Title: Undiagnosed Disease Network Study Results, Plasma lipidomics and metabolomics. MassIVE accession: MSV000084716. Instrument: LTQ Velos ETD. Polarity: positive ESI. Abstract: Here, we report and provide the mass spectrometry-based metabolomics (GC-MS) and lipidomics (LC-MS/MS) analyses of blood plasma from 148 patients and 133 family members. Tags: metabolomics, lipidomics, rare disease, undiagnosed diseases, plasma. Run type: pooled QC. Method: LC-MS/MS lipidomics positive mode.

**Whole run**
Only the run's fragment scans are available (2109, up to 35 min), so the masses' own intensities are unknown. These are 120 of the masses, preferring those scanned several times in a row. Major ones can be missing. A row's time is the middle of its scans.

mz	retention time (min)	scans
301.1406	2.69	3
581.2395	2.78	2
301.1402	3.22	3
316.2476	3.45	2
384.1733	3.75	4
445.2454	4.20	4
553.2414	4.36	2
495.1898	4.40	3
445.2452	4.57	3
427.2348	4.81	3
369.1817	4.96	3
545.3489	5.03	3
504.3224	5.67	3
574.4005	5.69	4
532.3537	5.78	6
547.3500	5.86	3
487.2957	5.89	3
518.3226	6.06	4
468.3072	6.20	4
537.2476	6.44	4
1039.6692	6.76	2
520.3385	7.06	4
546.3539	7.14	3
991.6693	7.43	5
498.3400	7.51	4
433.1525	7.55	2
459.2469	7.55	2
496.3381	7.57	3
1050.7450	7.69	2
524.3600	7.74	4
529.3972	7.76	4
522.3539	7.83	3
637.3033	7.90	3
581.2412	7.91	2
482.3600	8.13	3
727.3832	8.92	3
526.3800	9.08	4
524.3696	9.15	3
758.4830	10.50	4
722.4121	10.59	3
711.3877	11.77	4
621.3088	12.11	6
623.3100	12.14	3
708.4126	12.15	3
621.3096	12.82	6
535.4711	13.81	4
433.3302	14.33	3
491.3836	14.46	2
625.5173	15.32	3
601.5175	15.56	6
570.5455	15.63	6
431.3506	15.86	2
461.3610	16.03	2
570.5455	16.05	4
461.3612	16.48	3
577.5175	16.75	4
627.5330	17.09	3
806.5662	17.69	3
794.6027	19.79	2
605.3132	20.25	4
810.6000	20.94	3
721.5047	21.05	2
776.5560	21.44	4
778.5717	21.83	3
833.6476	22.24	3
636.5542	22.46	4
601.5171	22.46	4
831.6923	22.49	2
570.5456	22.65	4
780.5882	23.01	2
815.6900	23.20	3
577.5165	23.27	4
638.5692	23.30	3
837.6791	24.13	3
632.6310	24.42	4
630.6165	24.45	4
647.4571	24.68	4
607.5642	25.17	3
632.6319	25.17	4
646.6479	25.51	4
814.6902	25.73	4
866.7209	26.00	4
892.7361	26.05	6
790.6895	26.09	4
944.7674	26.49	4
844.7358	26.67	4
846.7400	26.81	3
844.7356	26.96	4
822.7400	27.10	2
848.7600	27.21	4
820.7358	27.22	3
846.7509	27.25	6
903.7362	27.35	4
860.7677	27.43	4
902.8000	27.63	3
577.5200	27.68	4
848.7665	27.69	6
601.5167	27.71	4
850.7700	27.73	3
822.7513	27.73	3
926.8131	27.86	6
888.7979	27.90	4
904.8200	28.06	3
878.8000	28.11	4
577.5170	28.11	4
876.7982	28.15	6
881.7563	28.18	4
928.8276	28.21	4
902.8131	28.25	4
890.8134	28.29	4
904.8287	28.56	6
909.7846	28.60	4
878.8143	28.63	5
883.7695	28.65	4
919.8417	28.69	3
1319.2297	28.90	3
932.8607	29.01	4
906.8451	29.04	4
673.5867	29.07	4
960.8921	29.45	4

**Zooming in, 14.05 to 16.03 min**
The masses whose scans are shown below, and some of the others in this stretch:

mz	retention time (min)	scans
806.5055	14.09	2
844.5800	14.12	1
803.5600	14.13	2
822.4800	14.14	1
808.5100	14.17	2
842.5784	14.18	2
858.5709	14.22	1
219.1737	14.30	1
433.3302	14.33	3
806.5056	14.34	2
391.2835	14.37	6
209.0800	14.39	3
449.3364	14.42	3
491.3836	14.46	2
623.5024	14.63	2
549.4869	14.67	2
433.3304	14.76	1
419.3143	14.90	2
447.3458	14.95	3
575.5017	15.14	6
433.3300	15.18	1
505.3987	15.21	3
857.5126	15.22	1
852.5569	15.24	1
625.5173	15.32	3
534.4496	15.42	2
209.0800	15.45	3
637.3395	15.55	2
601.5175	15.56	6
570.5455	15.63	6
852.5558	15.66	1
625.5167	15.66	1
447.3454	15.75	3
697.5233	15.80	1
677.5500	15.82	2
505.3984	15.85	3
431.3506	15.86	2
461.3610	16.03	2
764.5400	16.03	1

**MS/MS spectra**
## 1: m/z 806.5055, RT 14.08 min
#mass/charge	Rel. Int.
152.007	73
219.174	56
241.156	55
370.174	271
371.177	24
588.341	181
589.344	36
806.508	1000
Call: [M+Na]+ of C48H69N3O6; a weak lead is CC(C)Cc1cc(Cn2c(=O)n(Cc3cc(CC(C)C)c(O)c(C(C)(C)C)c3)c(=O)n(Cc3cc(CC(C)C)c(O)c(C(C)(C)C)c3)c2=O)cc(C(C)(C)C)c1O or something close to it. (p = 0.51).
Annotated peaks: 152.007: C3H3N3NaO3+; 219.174: C15H23O+; 241.156: C15H22NaO+; 370.174: C18H25N3NaO4+; 806.508: precursor

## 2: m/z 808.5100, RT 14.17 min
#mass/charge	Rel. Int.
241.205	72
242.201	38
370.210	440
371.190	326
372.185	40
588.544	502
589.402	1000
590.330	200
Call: Tentative composition C48H69N3NaO6+. What was isolated is the M+2 isotope of that ion. (p = 0.68)

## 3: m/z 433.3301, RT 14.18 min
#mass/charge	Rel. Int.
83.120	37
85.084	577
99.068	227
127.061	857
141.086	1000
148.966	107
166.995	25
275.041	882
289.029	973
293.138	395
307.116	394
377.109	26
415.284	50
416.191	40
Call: Tentative composition C27H45O4+. A better scan would help confirm this. Much of the strong signal is not assigned to this ion.

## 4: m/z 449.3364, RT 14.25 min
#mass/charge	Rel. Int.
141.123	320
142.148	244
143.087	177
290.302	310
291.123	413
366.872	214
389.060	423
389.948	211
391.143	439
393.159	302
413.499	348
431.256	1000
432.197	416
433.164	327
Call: Tentative composition C26H45N2O4+. A better scan would help confirm this. Much of the strong signal is not assigned to this ion.

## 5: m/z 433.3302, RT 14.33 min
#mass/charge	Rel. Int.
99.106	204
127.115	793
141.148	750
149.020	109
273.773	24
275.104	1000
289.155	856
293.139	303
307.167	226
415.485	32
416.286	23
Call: Tentative composition C27H45O4+. A better scan would help confirm this. Much of the strong signal is not assigned to this ion.

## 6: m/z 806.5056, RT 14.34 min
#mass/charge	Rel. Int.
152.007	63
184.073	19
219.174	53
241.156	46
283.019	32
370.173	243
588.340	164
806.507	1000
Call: [M+Na]+ of C48H69N3O6; a weak lead is CC(C)Cc1cc(Cn2c(=O)n(Cc3cc(CC(C)C)c(O)c(C(C)(C)C)c3)c(=O)n(Cc3cc(CC(C)C)c(O)c(C(C)(C)C)c3)c2=O)cc(C(C)(C)C)c1O or something close to it. (p = 0.51). Likely class: Benzene and substituted derivatives.
Annotated peaks: 152.007: C3H3N3NaO3+; 219.174: C15H23O+; 241.156: C15H22NaO+; 283.019: C11H6N3NaO5+•; 370.173: C18H25N3NaO4+; 806.507: precursor

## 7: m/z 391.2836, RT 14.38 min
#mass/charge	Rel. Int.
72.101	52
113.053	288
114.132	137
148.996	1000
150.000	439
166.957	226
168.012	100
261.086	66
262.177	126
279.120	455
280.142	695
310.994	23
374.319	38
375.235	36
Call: Tentative composition C24H39O4+. A better scan would help confirm this. Much of the strong signal is not assigned to this ion.

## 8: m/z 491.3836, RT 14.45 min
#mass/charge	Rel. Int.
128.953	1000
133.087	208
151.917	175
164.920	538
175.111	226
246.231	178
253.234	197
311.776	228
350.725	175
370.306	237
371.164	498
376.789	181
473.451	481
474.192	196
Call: Tentative composition C29H51N2O4+. A better scan would help confirm this. Much of the strong signal is not assigned to this ion.

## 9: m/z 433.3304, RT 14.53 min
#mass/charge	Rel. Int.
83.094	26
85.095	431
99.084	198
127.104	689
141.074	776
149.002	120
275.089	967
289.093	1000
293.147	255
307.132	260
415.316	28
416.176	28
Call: Tentative composition C27H45O4+. A better scan would help confirm this. Much of the strong signal is not assigned to this ion.

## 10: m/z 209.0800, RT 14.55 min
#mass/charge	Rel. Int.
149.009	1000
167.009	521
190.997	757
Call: Tentative composition C11H13O4+. A better scan would help confirm this. Much of the strong signal is not assigned to this ion.

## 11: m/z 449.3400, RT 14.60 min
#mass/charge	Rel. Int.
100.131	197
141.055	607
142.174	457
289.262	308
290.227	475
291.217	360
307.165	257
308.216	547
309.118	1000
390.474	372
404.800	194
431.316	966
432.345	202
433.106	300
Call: Unknown.

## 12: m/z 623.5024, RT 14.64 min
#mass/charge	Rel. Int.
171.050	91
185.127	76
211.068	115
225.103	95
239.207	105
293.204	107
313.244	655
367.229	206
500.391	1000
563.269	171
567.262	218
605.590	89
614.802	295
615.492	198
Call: Composition C41H67O4+; not identified further. A better scan would help confirm this. Much of the strong signal is not assigned to this ion.

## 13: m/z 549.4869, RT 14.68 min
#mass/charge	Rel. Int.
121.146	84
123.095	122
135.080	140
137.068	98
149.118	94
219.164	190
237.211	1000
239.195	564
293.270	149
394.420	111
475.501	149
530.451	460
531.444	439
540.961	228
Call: Composition C35H65O4+; not identified further. A better scan would help confirm this.

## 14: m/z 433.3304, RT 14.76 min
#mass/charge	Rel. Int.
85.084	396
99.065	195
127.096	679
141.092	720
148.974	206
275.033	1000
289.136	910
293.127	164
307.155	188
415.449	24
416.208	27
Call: Tentative composition C27H45O4+. A better scan would help confirm this. Much of the strong signal is not assigned to this ion.

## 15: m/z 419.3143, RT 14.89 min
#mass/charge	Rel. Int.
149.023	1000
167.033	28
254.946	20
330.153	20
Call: Likely formula C26H42O4 ([M+H]+, ion C26H43O4+). (p = 0.81).
Possible structures for C26H42O4 [M+H]+ (probability): 0.14 Diisononyl phthalate, CC(C)CCCCCCOC(=O)c1ccccc1C(=O)OCCCCCCC(C)C; 0.09 CCCCC(C)COC(=O)c1ccccc1C(=O)OCCC(C)CC(C)CCCC; 0.06 Dinonyl phthalate, CCCCCCCCCOC(=O)c1ccccc1C(=O)OCCCCCCCCC; 0.05 Octyl decyl phthalate, CCCCCCCCCCOC(=O)c1ccccc1C(=O)OCCCCCCCC; 0.03 2-octadecoxycarbonylbenzoic acid, CCCCCCCCCCCCCCCCCCOC(=O)c1ccccc1C(=O)O; 0.63 something else
Annotated peaks: 149.023: C8H5O3+

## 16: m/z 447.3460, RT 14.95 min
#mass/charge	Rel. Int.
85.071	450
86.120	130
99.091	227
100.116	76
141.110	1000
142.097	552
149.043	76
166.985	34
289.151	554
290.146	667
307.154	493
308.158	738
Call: Tentative composition C28H47O4+. A better scan would help confirm this. Much of the strong signal is not assigned to this ion.

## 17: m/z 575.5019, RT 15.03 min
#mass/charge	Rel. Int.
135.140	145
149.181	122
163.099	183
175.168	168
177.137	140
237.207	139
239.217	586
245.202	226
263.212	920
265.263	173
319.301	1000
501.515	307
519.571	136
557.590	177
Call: Tentative composition C37H67O4+.

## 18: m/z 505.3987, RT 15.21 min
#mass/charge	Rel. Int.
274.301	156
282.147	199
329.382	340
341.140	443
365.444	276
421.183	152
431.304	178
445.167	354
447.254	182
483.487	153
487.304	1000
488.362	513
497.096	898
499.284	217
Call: Tentative composition C30H53N2O4+. A better scan would help confirm this. Much of the strong signal is not assigned to this ion.

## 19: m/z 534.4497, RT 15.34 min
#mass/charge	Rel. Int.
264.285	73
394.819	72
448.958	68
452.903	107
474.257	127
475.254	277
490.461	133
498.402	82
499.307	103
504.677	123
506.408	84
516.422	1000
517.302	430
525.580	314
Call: Tentative composition C33H60NO4+. A better scan would help confirm this.

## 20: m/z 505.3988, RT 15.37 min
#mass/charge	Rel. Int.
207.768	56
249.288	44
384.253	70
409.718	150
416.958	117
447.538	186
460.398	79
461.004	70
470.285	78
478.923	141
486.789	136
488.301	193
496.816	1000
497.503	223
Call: Tentative composition C30H53N2O4+. A better scan would help confirm this. Much of the strong signal is not assigned to this ion.

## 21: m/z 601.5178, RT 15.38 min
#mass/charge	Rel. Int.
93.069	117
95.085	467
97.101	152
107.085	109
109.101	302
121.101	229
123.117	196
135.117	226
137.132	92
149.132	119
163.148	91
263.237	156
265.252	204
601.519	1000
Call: Likely formula C39H70O5 ([M+H-H2O]+, ion C39H69O4+). (p = 0.84).
Annotated peaks: 93.069: C7H9+; 95.085: C7H11+; 97.101: C7H13+; 107.085: C8H11+; 109.101: C8H13+; 121.101: C9H13+; 123.117: C9H15+; 135.117: C10H15+; 137.132: C10H17+; 149.132: C11H17+; 163.148: C12H19+; 263.237: C18H31O+; 265.252: C18H33O+; 601.519: precursor

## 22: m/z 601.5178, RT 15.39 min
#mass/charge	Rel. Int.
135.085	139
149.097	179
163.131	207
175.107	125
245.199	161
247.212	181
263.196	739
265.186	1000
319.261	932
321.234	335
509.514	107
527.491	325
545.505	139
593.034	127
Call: Tentative composition C39H69O4+. A better scan would help confirm this.

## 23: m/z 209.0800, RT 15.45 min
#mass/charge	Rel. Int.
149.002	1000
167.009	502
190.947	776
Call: Composition C11H13O4+; not identified further. A better scan would help confirm this. Much of the strong signal is not assigned to this ion.

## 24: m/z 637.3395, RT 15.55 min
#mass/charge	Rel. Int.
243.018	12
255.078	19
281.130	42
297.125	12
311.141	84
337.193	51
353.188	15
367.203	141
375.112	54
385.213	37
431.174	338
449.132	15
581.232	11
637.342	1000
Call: Candidate ion formulas, none certain: C34H55O7P2+, score 0.68. If right, neutral C34H54O7P2, [M+H]+. Under C34H55O7P2+: assigned ions: 431.174 C20H33O6P2+, 375.112 C16H25O6P2+, 367.203 C20H32O4P+, 353.188 C19H30O4P+, 337.193 C19H30O3P+, 311.141 C16H24O4P+, 281.130 C15H22O3P+, 255.078 C12H16O4P+.

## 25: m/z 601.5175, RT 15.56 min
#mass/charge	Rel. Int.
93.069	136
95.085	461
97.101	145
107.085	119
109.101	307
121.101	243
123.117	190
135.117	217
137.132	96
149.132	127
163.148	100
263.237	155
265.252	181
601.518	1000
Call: Likely formula C39H70O5 ([M+H-H2O]+, ion C39H69O4+). (p = 0.84).
Annotated peaks: 93.069: C7H9+; 95.085: C7H11+; 97.101: C7H13+; 107.085: C8H11+; 109.101: C8H13+; 121.101: C9H13+; 123.117: C9H15+; 135.117: C10H15+; 137.132: C10H17+; 149.132: C11H17+; 163.148: C12H19+; 263.237: C18H31O+; 265.252: C18H33O+; 601.518: precursor

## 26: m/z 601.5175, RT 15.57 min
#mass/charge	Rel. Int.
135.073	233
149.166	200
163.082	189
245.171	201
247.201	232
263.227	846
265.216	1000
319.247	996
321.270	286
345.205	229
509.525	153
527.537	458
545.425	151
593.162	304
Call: Tentative composition C39H69O4+. A better scan would help confirm this.

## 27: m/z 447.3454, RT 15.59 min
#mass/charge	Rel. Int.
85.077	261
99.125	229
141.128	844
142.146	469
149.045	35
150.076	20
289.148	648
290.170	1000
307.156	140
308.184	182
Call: Tentative composition C28H47O4+. Much of the strong signal is not assigned to this ion.

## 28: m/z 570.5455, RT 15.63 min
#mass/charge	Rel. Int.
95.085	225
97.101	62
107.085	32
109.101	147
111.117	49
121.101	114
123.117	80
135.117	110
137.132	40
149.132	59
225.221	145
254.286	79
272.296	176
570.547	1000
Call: Small ions: 149.132 C11H17+, 137.132 C10H17+, 135.117 C10H15+, 123.117 C9H15+, 121.101 C9H13+, 111.117 C8H15+, 109.101 C8H13+, 107.085 C8H11+, 97.101 C7H13+, 95.085 C7H11+.

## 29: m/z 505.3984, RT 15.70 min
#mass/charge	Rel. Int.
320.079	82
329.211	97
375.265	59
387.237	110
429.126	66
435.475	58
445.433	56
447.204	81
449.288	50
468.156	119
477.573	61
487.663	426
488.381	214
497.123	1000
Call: Tentative composition C30H53N2O4+. A better scan would help confirm this. Much of the strong signal is not assigned to this ion.

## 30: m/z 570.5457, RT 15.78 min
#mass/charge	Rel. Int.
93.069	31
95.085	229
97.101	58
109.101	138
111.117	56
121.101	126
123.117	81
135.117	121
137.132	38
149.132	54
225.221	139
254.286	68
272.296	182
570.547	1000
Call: Small ions: 149.132 C11H17+, 137.132 C10H17+, 135.117 C10H15+, 123.117 C9H15+, 121.101 C9H13+, 111.117 C8H15+, 109.101 C8H13+, 97.101 C7H13+, 95.085 C7H11+, 93.069 C7H9+.

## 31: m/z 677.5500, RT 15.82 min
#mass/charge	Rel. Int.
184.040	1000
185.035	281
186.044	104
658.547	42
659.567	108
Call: Reads as inorganic or metal-containing ion. A better scan would help confirm this. (p = 0.64)

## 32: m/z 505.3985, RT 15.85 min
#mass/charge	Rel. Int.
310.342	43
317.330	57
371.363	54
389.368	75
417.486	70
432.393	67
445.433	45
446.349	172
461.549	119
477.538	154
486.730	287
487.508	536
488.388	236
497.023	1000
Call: Tentative composition C30H53N2O4+. A better scan would help confirm this. Much of the strong signal is not assigned to this ion.

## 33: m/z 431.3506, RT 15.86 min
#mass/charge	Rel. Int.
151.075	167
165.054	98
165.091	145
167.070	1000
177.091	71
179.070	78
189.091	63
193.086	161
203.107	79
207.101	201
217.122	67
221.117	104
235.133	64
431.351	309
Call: Composition C28H47O3+; not identified further. (p = 0.99).
Annotated peaks: 151.075: C9H11O2+; 165.054: C9H9O3+; 165.091: C10H13O2+; 167.070: C9H11O3+; 177.091: C11H13O2+; 179.070: C10H11O3+; 189.091: C12H13O2+; 193.086: C11H13O3+; 203.107: C13H15O2+; 207.101: C12H15O3+; 217.122: C14H17O2+; 221.117: C13H17O3+; 235.133: C14H19O3+; 431.351: precursor

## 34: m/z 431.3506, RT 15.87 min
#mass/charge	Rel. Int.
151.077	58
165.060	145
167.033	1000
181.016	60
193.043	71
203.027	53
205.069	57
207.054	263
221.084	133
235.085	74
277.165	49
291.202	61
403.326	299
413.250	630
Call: Composition C28H47O3+; not identified further. A better scan would help confirm this. Much of the strong signal is not assigned to this ion.

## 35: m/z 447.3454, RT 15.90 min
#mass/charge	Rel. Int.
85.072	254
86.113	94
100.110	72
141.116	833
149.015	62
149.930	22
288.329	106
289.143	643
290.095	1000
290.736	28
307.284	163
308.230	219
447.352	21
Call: Tentative composition C28H47O4+. A better scan would help confirm this. Much of the strong signal is not assigned to this ion.

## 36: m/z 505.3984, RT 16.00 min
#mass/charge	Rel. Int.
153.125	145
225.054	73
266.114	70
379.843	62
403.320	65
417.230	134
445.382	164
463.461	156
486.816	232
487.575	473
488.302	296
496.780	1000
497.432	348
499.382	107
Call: Tentative composition C30H53N2O4+. A better scan would help confirm this. Much of the strong signal is not assigned to this ion.

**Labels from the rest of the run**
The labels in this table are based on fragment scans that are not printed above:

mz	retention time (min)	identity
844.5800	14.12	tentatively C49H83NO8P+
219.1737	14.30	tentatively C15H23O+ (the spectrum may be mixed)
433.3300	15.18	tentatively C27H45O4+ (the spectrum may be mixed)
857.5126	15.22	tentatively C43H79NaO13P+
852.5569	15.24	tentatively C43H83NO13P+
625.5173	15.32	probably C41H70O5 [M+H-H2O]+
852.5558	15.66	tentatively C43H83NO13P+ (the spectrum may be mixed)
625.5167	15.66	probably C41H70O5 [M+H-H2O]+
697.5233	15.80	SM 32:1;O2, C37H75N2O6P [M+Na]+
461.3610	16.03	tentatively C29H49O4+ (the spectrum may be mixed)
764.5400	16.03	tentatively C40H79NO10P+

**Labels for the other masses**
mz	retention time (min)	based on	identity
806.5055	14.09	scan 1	tentatively CC(C)Cc1cc(Cn2c(=O)n(Cc3cc(CC(C)C)c(O)c(C(C)(C)C)c3)c(=O)n(Cc3cc(CC(C)C)c(O)c(C(C)(C)C)c3)c2=O)cc(C(C)(C)C)c1O or an isomer, C48H69N3O6 [M+Na]+, usually a lab contaminant
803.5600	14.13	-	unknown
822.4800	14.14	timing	probably [M+K]+ of the molecule that gives 806.5055 (C48H69N3O6), usually a lab contaminant
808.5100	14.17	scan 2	perhaps an isotope peak of C48H69N3NaO6+
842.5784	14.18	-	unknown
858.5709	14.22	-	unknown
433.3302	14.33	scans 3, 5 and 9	tentatively C27H45O4+ (the spectrum may be mixed)
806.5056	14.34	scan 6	tentatively CC(C)Cc1cc(Cn2c(=O)n(Cc3cc(CC(C)C)c(O)c(C(C)(C)C)c3)c(=O)n(Cc3cc(CC(C)C)c(O)c(C(C)(C)C)c3)c2=O)cc(C(C)(C)C)c1O or an isomer, C48H69N3O6 [M+Na]+, usually a lab contaminant
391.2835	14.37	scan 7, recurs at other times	tentatively C24H39O4+ (the spectrum may be mixed) (perhaps background, or a peak's tail)
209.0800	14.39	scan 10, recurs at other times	tentatively C11H13O4+ (the spectrum may be mixed) (perhaps background, or a peak's tail)
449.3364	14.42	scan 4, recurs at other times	tentatively C26H45N2O4+ (the spectrum may be mixed) (perhaps background, or a peak's tail)
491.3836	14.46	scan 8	tentatively C29H51N2O4+ (the spectrum may be mixed)
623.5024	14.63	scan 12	probably C41H67O4+ (the spectrum may be mixed)
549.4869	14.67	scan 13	probably C35H65O4+
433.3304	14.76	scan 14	tentatively C27H45O4+ (the spectrum may be mixed)
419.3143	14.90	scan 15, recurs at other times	probably C26H42O4 [M+H]+ (perhaps background, or a peak's tail)
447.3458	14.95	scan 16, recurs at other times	tentatively C28H47O4+ (the spectrum may be mixed) (perhaps background, or a peak's tail)
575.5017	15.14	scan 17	tentatively C37H67O4+
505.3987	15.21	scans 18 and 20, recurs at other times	tentatively C30H53N2O4+ (the spectrum may be mixed) (perhaps background, or a peak's tail)
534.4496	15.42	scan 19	tentatively C33H60NO4+
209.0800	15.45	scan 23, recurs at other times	probably C11H13O4+ (the spectrum may be mixed) (perhaps background, or a peak's tail)
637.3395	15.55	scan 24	unknown
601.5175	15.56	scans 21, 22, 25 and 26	probably C39H70O5 [M+H-H2O]+
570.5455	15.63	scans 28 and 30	unknown
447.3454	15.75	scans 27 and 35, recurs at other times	tentatively C28H47O4+ (the spectrum may be mixed) (perhaps background, or a peak's tail)
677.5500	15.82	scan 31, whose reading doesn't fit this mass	unknown
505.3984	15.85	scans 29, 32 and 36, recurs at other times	tentatively C30H53N2O4+ (the spectrum may be mixed) (perhaps background, or a peak's tail)
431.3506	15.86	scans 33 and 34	C28H47O3+

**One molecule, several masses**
- At 14.09 min, 2 masses probably come from one molecule, tentatively CC(C)Cc1cc(Cn2c(=O)n(Cc3cc(CC(C)C)c(O)c(C(C)(C)C)c3)c(=O)n(Cc3cc(CC(C)C)c(O)c(C(C)(C)C)c3)c2=O)cc(C(C)(C)C)c1O or an isomer (C48H69N3O6), usually a lab contaminant: 806.5055 [M+Na]+ and 822.4800 [M+K]+.